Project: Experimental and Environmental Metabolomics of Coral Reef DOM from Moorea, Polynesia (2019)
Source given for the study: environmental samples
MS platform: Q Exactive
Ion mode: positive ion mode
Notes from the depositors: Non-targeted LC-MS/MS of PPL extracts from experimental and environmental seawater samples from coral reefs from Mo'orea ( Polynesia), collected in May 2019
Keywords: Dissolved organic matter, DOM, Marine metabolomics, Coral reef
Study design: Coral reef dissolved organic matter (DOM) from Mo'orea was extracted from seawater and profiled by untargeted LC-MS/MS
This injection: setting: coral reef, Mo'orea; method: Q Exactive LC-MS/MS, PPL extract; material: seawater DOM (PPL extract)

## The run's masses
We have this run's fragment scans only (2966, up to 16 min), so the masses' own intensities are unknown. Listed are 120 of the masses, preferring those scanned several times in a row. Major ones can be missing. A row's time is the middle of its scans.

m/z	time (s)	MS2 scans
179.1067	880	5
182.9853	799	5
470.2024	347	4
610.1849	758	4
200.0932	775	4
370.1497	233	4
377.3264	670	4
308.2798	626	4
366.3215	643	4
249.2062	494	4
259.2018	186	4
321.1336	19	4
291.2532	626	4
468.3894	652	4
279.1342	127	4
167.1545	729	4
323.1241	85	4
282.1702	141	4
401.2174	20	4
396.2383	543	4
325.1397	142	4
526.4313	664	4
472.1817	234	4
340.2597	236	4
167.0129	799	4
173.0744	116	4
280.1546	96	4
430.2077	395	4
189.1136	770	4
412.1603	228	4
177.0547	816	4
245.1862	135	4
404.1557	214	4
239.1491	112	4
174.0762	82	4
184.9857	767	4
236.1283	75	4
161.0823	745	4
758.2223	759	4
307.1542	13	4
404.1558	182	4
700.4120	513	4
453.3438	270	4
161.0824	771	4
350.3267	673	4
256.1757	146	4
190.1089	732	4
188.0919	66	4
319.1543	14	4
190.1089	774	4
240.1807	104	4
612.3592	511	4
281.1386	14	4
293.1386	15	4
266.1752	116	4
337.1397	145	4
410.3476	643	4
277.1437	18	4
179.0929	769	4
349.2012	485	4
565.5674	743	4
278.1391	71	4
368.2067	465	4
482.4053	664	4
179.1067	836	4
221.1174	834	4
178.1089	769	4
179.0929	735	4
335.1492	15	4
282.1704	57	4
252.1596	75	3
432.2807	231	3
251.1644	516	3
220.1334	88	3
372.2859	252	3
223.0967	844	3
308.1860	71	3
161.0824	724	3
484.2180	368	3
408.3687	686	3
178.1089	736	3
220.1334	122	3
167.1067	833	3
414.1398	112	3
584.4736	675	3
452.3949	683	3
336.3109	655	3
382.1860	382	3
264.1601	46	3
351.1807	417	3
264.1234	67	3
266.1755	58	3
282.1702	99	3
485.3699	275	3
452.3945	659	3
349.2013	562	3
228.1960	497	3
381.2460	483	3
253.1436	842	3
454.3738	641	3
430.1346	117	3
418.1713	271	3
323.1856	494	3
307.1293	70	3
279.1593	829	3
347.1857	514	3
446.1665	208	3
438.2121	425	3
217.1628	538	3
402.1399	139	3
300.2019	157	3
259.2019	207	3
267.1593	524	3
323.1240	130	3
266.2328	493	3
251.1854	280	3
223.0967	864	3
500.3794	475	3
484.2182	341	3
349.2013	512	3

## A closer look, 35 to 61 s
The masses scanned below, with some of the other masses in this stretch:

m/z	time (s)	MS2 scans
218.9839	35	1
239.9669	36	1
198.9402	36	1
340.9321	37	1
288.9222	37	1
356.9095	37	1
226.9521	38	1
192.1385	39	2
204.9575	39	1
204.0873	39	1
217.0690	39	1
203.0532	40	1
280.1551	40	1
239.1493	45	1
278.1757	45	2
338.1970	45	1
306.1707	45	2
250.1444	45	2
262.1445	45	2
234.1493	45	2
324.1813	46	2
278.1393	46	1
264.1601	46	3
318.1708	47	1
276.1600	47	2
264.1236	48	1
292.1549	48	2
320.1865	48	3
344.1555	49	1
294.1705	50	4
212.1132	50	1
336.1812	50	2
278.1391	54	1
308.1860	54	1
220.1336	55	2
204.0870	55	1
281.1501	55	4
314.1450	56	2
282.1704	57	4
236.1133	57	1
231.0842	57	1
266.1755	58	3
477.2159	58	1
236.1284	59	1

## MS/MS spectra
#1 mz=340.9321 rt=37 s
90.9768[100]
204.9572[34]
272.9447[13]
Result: Reads as inorganic or metal-containing ion. Estimated probability 0.80.

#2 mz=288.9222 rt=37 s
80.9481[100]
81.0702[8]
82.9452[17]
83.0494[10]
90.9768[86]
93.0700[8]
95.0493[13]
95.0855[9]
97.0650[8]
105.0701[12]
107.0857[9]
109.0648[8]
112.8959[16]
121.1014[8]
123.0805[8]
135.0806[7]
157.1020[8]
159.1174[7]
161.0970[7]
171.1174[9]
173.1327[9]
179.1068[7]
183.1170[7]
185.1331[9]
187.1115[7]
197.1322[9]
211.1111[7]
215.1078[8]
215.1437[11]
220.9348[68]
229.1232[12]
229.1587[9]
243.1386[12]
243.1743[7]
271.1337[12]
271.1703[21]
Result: Reads as inorganic or metal-containing ion. A better scan would help confirm this. Estimated probability 0.78.

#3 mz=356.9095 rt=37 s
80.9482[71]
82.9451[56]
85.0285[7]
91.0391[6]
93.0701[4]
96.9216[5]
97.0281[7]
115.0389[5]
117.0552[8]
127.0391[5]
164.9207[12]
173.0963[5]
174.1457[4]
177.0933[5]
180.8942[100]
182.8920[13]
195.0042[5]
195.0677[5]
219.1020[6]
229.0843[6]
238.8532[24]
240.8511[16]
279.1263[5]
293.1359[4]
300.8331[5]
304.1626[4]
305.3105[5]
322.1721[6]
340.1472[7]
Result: Reads as inorganic or metal-containing ion. Estimated probability 0.80.

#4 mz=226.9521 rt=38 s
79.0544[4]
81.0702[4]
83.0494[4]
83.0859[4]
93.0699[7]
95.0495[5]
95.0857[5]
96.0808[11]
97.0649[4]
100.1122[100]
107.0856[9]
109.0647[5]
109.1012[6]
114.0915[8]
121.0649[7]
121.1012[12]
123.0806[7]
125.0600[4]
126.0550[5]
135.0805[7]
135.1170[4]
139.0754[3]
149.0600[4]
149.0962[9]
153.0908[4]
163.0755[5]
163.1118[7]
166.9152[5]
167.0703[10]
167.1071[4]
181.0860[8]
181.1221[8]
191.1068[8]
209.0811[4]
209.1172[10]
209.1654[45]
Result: Reads as salt cluster ion. A better scan would help confirm this. Estimated probability 0.95.

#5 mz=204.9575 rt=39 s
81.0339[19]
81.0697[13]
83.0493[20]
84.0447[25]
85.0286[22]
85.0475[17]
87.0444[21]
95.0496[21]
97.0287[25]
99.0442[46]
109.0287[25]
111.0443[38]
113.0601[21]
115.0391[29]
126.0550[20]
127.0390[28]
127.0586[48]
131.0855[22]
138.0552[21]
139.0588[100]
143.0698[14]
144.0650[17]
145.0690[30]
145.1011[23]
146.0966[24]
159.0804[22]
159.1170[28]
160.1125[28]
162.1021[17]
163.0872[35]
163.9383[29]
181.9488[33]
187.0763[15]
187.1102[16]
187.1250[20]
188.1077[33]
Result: Reads as inorganic or metal-containing ion. A better scan would help confirm this. Estimated probability 0.78.

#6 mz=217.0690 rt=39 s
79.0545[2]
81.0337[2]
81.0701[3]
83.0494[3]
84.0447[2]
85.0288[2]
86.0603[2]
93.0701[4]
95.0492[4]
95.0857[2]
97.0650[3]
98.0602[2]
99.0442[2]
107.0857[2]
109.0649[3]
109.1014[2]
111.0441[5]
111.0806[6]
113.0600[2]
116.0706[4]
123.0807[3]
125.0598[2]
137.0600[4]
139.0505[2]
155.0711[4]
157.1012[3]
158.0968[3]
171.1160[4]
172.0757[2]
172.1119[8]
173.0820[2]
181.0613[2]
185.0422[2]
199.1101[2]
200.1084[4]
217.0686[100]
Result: Tentative composition C7H14NaO6+. A better scan would help confirm this.

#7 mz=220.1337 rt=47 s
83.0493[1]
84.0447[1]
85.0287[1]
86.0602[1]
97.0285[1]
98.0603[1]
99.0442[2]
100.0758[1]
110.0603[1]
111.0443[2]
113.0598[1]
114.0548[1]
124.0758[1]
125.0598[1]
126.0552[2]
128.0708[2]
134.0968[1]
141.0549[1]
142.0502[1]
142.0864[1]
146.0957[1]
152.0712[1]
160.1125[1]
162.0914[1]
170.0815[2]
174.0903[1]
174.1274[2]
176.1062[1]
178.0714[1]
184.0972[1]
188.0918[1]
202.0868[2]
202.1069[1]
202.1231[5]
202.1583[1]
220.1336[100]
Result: Likely formula C13H17NO2 ([M+H]+, ion C13H18NO2+). Estimated probability 0.76.
Assigned peaks: 83.0493 C5H7O+ | 84.0447 C4H6NO+ | 85.0287 C4H5O2+ | 86.0602 C4H8NO+ | 97.0285 C5H5O2+ | 98.0603 C5H8NO+ | 99.0442 C5H7O2+ | 100.0758 C5H10NO+ | 110.0603 C6H8NO+ | 111.0443 C6H7O2+ | 113.0598 C6H9O2+ | 114.0548 C5H8NO2+ | 124.0758 C7H10NO+ loss of C6H8O | 125.0598 C7H9O2+ loss of C6H9N | 126.0552 C6H8NO2+ loss of C7H10 | 128.0708 C6H10NO2+ loss of C7H8 | 134.0968 C9H12N+ loss of C4H6O2 | 142.0864 C7H12NO2+ loss of C6H6 | 146.0957 C10H12N+ loss of C3H6O2 | 152.0712 C8H10NO2+ loss of C5H8 | 160.1125 C11H14N+ loss of C2H4O2 | 162.0914 C10H12NO+ loss of C3H6O | 174.1274 C12H16N+ loss of CH2O2 | 176.1062 C11H14NO+ loss of C2H4O | 202.1231 C13H16NO+ loss of H2O | 220.1336 C13H18NO2+ (precursor)

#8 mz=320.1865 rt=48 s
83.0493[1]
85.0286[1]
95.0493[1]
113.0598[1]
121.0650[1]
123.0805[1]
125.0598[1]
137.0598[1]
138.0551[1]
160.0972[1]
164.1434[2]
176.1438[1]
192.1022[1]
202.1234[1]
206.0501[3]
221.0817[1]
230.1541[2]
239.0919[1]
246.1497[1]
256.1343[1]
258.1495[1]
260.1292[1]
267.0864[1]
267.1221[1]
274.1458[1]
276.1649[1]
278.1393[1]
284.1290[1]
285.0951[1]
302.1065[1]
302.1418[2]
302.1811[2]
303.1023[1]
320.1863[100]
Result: Tentative composition C18H26NO4+. A better scan would help confirm this. Estimated probability 0.83.
Assigned peaks: 83.0493 C5H7O+ | 85.0286 C4H5O2+ | 95.0493 C6H7O+ | 113.0598 C6H9O2+ | 121.0650 C8H9O+ | 123.0805 C8H11O+ | 125.0598 C7H9O2+ | 137.0598 C8H9O2+ | 138.0551 C7H8NO2+ | 160.0972 C7H14NO3+ | 164.1434 C11H18N+ | 176.1438 C12H18N+ | 192.1022 C11H14NO2+ | 202.1234 C13H16NO+ | 221.0817 C12H13O4+ loss of C6H13N | 230.1541 C15H20NO+ loss of C3H6O3 | 246.1497 C15H20NO2+ loss of C3H6O2 | 256.1343 C16H18NO2+ | 258.1495 C16H20NO2+ loss of C2H6O2 | 260.1292 C15H18NO3+ loss of C3H8O | 278.1393 C15H20NO4+ loss of C3H6 | 320.1863 C18H26NO4+ (precursor)

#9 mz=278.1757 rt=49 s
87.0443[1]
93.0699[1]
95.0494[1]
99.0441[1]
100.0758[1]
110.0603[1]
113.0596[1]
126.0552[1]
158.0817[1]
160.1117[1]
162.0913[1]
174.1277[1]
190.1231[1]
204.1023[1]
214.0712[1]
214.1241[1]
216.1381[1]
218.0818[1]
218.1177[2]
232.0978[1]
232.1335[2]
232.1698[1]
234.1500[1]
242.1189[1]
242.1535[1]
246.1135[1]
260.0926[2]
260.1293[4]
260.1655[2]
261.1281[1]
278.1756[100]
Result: Tentative composition C16H24NO3+. Estimated probability 0.85.
Assigned peaks: 87.0443 C4H7O2+ | 93.0699 C7H9+ | 95.0494 C6H7O+ | 99.0441 C5H7O2+ | 100.0758 C5H10NO+ | 110.0603 C6H8NO+ | 113.0596 C6H9O2+ | 126.0552 C6H8NO2+ | 158.0817 C7H12NO3+ | 160.1117 C11H14N+ | 162.0913 C10H12NO+ | 174.1277 C12H16N+ | 190.1231 C12H16NO+ loss of C4H8O2 | 204.1023 C12H14NO2+ loss of C4H10O | 216.1381 C14H18NO+ loss of C2H6O2 | 218.1177 C13H16NO2+ loss of C3H8O | 232.1335 C14H18NO2+ loss of C2H6O | 232.1698 C15H22NO+ loss of CH2O2 | 234.1500 C14H20NO2+ loss of C2H4O | 242.1535 C16H20NO+ loss of 2 H2O | 260.1655 C16H22NO2+ loss of H2O | 278.1756 C16H24NO3+ (precursor)

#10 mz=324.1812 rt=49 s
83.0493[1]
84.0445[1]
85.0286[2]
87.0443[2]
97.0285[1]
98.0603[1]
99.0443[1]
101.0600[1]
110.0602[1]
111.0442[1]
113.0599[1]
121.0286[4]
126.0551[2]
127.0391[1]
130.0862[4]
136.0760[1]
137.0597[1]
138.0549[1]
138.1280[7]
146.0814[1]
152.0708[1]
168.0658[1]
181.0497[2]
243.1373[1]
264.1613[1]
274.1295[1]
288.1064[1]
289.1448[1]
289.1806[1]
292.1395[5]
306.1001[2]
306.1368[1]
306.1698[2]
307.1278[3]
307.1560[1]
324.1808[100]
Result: Tentative composition C17H26NO5+. Estimated probability 0.52.
Assigned peaks: 83.0493 C5H7O+ | 84.0445 C4H6NO+ | 85.0286 C4H5O2+ | 87.0443 C4H7O2+ | 97.0285 C5H5O2+ | 98.0603 C5H8NO+ | 99.0443 C5H7O2+ | 101.0600 C5H9O2+ | 110.0602 C6H8NO+ | 111.0442 C6H7O2+ | 113.0599 C6H9O2+ | 121.0286 C7H5O2+ | 126.0551 C6H8NO2+ | 127.0391 C6H7O3+ | 130.0862 C6H12NO2+ | 136.0760 C8H10NO+ | 137.0597 C8H9O2+ | 138.0549 C7H8NO2+ | 138.1280 C9H16N+ | 146.0814 C6H12NO3+ | 152.0708 C8H10NO2+ | 168.0658 C8H10NO3+ | 181.0497 C9H9O4+ | 243.1373 C16H19O2+ | 306.1698 C17H24NO4+ loss of H2O | 324.1808 C17H26NO5+ (precursor)

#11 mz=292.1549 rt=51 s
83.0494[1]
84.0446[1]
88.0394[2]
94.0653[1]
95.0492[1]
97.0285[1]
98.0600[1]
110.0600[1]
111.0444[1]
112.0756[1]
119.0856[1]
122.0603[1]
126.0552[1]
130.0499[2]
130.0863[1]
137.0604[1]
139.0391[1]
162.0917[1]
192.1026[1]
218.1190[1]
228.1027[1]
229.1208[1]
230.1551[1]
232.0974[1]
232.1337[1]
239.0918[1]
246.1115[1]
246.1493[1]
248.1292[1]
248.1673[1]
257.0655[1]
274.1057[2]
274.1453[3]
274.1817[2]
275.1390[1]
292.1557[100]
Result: Tentative composition C16H22NO4+. Estimated probability 0.80.
Assigned peaks: 83.0494 C5H7O+ | 84.0446 C4H6NO+ | 88.0394 C3H6NO2+ | 94.0653 C6H8N+ | 95.0492 C6H7O+ | 97.0285 C5H5O2+ | 98.0600 C5H8NO+ | 110.0600 C6H8NO+ | 111.0444 C6H7O2+ | 112.0756 C6H10NO+ | 119.0856 C9H11+ | 122.0603 C7H8NO+ | 126.0552 C6H8NO2+ | 130.0499 C5H8NO3+ | 130.0863 C6H12NO2+ | 137.0604 C8H9O2+ | 139.0391 C7H7O3+ | 162.0917 C10H12NO+ | 192.1026 C11H14NO2+ | 228.1027 C14H14NO2+ | 230.1551 C15H20NO+ loss of CH2O3 | 232.0974 C13H14NO3+ loss of C3H8O | 232.1337 C14H18NO2+ loss of C2H4O2 | 246.1493 C15H20NO2+ loss of CH2O2 | 248.1292 C14H18NO3+ loss of C2H4O | 292.1557 C16H22NO4+ (precursor)

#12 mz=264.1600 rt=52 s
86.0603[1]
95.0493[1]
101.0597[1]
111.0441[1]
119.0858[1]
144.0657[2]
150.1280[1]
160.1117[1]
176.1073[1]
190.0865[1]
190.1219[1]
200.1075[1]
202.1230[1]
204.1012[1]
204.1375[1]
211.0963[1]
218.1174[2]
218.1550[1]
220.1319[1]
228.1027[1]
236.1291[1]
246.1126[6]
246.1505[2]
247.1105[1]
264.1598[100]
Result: Ion formula C15H22NO3+; adduct and structure open. Estimated probability 0.95.
Assigned peaks: 86.0603 C4H8NO+ | 95.0493 C6H7O+ | 101.0597 C5H9O2+ | 111.0441 C6H7O2+ | 119.0858 C9H11+ | 144.0657 C6H10NO3+ | 150.1280 C10H16N+ | 160.1117 C11H14N+ | 176.1073 C11H14NO+ loss of C4H8O2 | 190.0865 C11H12NO2+ loss of C4H10O | 190.1219 C12H16NO+ loss of C3H6O2 | 200.1075 C13H14NO+ | 202.1230 C13H16NO+ loss of C2H6O2 | 204.1012 C12H14NO2+ loss of C3H8O | 204.1375 C13H18NO+ loss of C2H4O2 | 218.1174 C13H16NO2+ loss of C2H6O | 218.1550 C14H20NO+ loss of CH2O2 | 236.1291 C13H18NO3+ loss of C2H4 | 264.1598 C15H22NO3+ (precursor)

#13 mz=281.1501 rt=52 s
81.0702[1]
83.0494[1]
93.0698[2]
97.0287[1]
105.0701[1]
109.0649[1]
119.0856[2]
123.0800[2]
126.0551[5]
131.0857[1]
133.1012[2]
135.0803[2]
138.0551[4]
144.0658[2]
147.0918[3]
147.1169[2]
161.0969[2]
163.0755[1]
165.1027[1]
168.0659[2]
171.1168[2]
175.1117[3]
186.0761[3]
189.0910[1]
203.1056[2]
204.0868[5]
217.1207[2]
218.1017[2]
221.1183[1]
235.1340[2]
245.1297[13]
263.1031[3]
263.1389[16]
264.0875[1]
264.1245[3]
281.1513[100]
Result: Ion formula C14H21N2O4+; adduct and structure open. A better scan would help confirm this. Estimated probability 0.93.
Assigned peaks: 81.0702 C6H9+ | 83.0494 C5H7O+ | 93.0698 C7H9+ | 97.0287 C5H5O2+ | 105.0701 C8H9+ | 109.0649 C7H9O+ | 119.0856 C9H11+ | 123.0800 C8H11O+ | 126.0551 C6H8NO2+ | 131.0857 C10H11+ | 133.1012 C10H13+ | 135.0803 C9H11O+ | 138.0551 C7H8NO2+ | 144.0658 C6H10NO3+ | 147.0918 C9H11N2+ | 147.1169 C11H15+ | 161.0969 C11H13O+ | 163.0755 C10H11O2+ | 165.1027 C9H13N2O+ | 168.0659 C8H10NO3+ | 171.1168 C13H15+ | 175.1117 C12H15O+ | 186.0761 C8H12NO4+ loss of C6H9N | 189.0910 C12H13O2+ loss of C2H8N2O2 | 221.1183 C13H17O3+ loss of CH4N2O | 245.1297 C14H17N2O2+ loss of 2 H2O | 263.1389 C14H19N2O3+ loss of H2O | 281.1513 C14H21N2O4+ (precursor)

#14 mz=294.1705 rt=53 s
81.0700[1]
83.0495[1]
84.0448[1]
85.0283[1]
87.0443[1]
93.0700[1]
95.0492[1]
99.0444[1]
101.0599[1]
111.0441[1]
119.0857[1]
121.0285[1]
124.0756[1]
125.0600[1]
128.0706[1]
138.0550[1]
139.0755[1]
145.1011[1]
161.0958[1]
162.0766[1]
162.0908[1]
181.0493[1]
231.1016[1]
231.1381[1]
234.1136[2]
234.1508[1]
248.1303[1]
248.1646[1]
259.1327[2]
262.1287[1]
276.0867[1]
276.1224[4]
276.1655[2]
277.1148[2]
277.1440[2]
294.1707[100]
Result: Tentative composition C16H24NO4+. Estimated probability 0.55.
Assigned peaks: 81.0700 C6H9+ | 83.0495 C5H7O+ | 84.0448 C4H6NO+ | 85.0283 C4H5O2+ | 87.0443 C4H7O2+ | 93.0700 C7H9+ | 95.0492 C6H7O+ | 99.0444 C5H7O2+ | 101.0599 C5H9O2+ | 111.0441 C6H7O2+ | 119.0857 C9H11+ | 121.0285 C7H5O2+ | 124.0756 C7H10NO+ | 125.0600 C7H9O2+ | 128.0706 C6H10NO2+ | 138.0550 C7H8NO2+ | 139.0755 C8H11O2+ | 145.1011 C11H13+ | 161.0958 C11H13O+ | 162.0766 C6H12NO4+ | 162.0908 C10H12NO+ | 181.0493 C9H9O4+ | 231.1016 C14H15O3+ | 231.1381 C15H19O2+ loss of CH5NO2 | 234.1136 C13H16NO3+ loss of C3H8O | 248.1646 C15H22NO2+ loss of CH2O2 | 259.1327 C16H19O3+ loss of H2O + NH3 | 277.1440 C16H21O4+ loss of NH3 | 294.1707 C16H24NO4+ (precursor)

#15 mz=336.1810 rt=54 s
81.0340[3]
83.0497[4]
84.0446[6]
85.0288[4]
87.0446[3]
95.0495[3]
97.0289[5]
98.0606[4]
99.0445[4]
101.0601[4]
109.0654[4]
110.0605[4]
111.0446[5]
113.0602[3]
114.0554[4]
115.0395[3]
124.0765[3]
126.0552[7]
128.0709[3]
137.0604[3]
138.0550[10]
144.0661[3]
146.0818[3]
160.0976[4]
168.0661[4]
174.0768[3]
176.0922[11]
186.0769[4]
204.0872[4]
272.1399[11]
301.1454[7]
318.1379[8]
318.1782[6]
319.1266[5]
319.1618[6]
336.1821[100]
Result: Tentative composition C18H26NO5+. Estimated probability 0.75.
Assigned peaks: 81.0340 C5H5O+ | 83.0497 C5H7O+ | 85.0288 C4H5O2+ | 87.0446 C4H7O2+ | 95.0495 C6H7O+ | 97.0289 C5H5O2+ | 99.0445 C5H7O2+ | 101.0601 C5H9O2+ | 109.0654 C7H9O+ | 111.0446 C6H7O2+ | 113.0602 C6H9O2+ | 115.0395 C5H7O3+ | 137.0604 C8H9O2+ | 160.0976 C7H14NO3+ | 168.0661 C8H10NO3+ | 174.0768 C7H12NO4+ | 176.0922 C7H14NO4+ | 186.0769 C8H12NO4+ | 204.0872 C8H14NO5+ | 336.1821 C18H26NO5+ (precursor)

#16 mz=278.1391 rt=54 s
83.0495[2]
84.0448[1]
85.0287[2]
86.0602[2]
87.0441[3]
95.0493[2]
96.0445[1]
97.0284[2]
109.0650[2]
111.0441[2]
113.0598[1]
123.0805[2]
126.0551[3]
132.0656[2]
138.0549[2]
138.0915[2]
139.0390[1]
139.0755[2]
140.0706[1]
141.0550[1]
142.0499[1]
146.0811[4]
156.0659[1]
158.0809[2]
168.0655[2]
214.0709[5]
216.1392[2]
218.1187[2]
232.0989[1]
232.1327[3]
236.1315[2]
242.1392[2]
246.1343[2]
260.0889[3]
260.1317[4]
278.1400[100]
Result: Tentative composition C15H20NO4+. Estimated probability 0.80.
Assigned peaks: 83.0495 C5H7O+ | 84.0448 C4H6NO+ | 85.0287 C4H5O2+ | 86.0602 C4H8NO+ | 87.0441 C4H7O2+ | 95.0493 C6H7O+ | 96.0445 C5H6NO+ | 97.0284 C5H5O2+ | 109.0650 C7H9O+ | 111.0441 C6H7O2+ | 113.0598 C6H9O2+ | 123.0805 C8H11O+ | 126.0551 C6H8NO2+ | 132.0656 C5H10NO3+ | 138.0549 C7H8NO2+ | 138.0915 C8H12NO+ | 139.0390 C7H7O3+ | 139.0755 C8H11O2+ | 140.0706 C7H10NO2+ | 141.0550 C7H9O3+ | 142.0499 C6H8NO3+ | 146.0811 C6H12NO3+ | 156.0659 C7H10NO3+ | 158.0809 C7H12NO3+ | 168.0655 C8H10NO3+ | 216.1392 C14H18NO+ loss of CH2O3 | 218.1187 C13H16NO2+ loss of C2H4O2 | 232.1327 C14H18NO2+ loss of CH2O2 | 278.1400 C15H20NO4+ (precursor)

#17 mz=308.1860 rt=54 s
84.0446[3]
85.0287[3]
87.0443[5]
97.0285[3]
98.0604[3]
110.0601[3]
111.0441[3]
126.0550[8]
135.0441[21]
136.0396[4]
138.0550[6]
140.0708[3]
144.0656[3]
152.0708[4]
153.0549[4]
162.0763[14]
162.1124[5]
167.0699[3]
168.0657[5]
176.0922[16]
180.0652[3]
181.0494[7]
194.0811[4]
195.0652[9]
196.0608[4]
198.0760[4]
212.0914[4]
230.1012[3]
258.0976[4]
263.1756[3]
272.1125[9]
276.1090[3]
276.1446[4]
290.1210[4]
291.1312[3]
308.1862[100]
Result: Ion formula C17H26NO4+; adduct and structure open. A better scan would help confirm this. Estimated probability 0.94.
Assigned peaks: 84.0446 C4H6NO+ | 85.0287 C4H5O2+ | 87.0443 C4H7O2+ | 97.0285 C5H5O2+ | 98.0604 C5H8NO+ | 110.0601 C6H8NO+ | 111.0441 C6H7O2+ | 126.0550 C6H8NO2+ | 135.0441 C8H7O2+ | 136.0396 C7H6NO2+ | 138.0550 C7H8NO2+ | 140.0708 C7H10NO2+ | 144.0656 C6H10NO3+ | 152.0708 C8H10NO2+ | 153.0549 C8H9O3+ | 162.0763 C6H12NO4+ | 162.1124 C7H16NO3+ | 167.0699 C9H11O3+ | 168.0657 C8H10NO3+ | 176.0922 C7H14NO4+ | 180.0652 C9H10NO3+ | 181.0494 C9H9O4+ | 194.0811 C10H12NO3+ | 195.0652 C10H11O4+ | 196.0608 C9H10NO4+ | 198.0760 C9H12NO4+ | 212.0914 C10H14NO4+ loss of C7H12 | 308.1862 C17H26NO4+ (precursor)

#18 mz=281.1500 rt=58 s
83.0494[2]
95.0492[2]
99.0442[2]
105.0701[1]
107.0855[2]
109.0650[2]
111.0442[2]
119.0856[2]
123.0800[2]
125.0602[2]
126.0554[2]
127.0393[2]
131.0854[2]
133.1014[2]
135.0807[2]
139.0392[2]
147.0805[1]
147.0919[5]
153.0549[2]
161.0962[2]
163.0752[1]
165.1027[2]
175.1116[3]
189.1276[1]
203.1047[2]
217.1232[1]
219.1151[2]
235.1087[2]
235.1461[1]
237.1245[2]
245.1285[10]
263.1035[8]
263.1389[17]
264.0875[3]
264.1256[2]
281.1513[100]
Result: Tentative composition C14H21N2O4+. Estimated probability 0.54.
Assigned peaks: 83.0494 C5H7O+ | 95.0492 C6H7O+ | 99.0442 C5H7O2+ | 105.0701 C8H9+ | 107.0855 C8H11+ | 109.0650 C7H9O+ | 111.0442 C6H7O2+ | 119.0856 C9H11+ | 123.0800 C8H11O+ | 125.0602 C7H9O2+ | 126.0554 C6H8NO2+ | 127.0393 C6H7O3+ | 131.0854 C10H11+ | 133.1014 C10H13+ | 135.0807 C9H11O+ | 139.0392 C7H7O3+ | 147.0805 C10H11O+ | 147.0919 C9H11N2+ | 153.0549 C8H9O3+ | 161.0962 C11H13O+ | 163.0752 C10H11O2+ | 165.1027 C9H13N2O+ | 175.1116 C12H15O+ | 189.1276 C13H17O+ loss of CH4N2O3 | 235.1087 C12H15N2O3+ loss of C2H6O | 237.1245 C12H17N2O3+ loss of C2H4O | 245.1285 C14H17N2O2+ loss of 2 H2O | 263.1389 C14H19N2O3+ loss of H2O | 281.1513 C14H21N2O4+ (precursor)

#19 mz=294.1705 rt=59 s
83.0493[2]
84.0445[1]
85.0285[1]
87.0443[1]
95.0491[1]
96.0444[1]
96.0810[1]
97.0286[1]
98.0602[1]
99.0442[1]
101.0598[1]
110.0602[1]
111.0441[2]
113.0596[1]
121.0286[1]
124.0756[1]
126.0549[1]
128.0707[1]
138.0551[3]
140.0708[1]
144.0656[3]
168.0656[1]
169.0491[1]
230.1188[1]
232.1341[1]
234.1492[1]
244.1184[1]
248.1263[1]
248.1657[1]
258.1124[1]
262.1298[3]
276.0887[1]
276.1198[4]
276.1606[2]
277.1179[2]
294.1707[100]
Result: Tentative composition C16H24NO4+. Estimated probability 0.76.
Assigned peaks: 83.0493 C5H7O+ | 84.0445 C4H6NO+ | 85.0285 C4H5O2+ | 87.0443 C4H7O2+ | 95.0491 C6H7O+ | 96.0444 C5H6NO+ | 96.0810 C6H10N+ | 97.0286 C5H5O2+ | 98.0602 C5H8NO+ | 99.0442 C5H7O2+ | 101.0598 C5H9O2+ | 110.0602 C6H8NO+ | 111.0441 C6H7O2+ | 113.0596 C6H9O2+ | 121.0286 C7H5O2+ | 124.0756 C7H10NO+ | 126.0549 C6H8NO2+ | 128.0707 C6H10NO2+ | 138.0551 C7H8NO2+ | 140.0708 C7H10NO2+ | 144.0656 C6H10NO3+ | 168.0656 C8H10NO3+ | 169.0491 C8H9O4+ | 230.1188 C14H16NO2+ | 232.1341 C14H18NO2+ loss of C2H6O2 | 234.1492 C14H20NO2+ loss of C2H4O2 | 248.1657 C15H22NO2+ loss of CH2O2 | 276.1606 C16H22NO3+ loss of H2O | 294.1707 C16H24NO4+ (precursor)

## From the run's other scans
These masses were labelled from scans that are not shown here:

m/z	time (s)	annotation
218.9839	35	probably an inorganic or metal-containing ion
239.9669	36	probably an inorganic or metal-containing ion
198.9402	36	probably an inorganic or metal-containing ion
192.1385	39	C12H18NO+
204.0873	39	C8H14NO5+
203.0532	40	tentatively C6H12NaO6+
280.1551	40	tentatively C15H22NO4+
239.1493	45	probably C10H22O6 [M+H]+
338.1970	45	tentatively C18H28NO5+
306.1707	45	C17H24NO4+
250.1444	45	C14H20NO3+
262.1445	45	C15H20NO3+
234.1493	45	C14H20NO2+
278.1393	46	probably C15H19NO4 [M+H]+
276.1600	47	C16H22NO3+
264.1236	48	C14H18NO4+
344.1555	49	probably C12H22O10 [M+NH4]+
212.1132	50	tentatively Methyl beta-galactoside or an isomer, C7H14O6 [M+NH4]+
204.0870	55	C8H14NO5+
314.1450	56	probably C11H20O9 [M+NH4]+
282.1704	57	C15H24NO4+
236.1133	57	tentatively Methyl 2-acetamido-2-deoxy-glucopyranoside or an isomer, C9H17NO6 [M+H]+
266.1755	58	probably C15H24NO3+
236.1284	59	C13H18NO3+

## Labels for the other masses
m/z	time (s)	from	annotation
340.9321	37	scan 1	probably an inorganic or metal-containing ion
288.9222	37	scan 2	probably an inorganic or metal-containing ion
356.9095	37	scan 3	probably an inorganic or metal-containing ion
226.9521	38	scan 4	probably a salt cluster ion
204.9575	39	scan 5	probably an inorganic or metal-containing ion
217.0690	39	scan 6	tentatively C7H14NaO6+
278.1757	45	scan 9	tentatively C16H24NO3+
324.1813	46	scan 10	tentatively C17H26NO5+
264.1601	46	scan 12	C15H22NO3+
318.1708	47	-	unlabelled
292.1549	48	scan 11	tentatively C16H22NO4+
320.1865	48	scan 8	tentatively C18H26NO4+
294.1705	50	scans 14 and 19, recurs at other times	tentatively C16H24NO4+ (perhaps background, or a peak's tail)
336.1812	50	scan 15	tentatively C18H26NO5+
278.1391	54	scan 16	tentatively C15H20NO4+
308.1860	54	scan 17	probably C17H26NO4+
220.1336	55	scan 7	probably C13H17NO2 [M+H]+
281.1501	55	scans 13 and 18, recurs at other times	probably C14H21N2O4+ (perhaps background, or a peak's tail)
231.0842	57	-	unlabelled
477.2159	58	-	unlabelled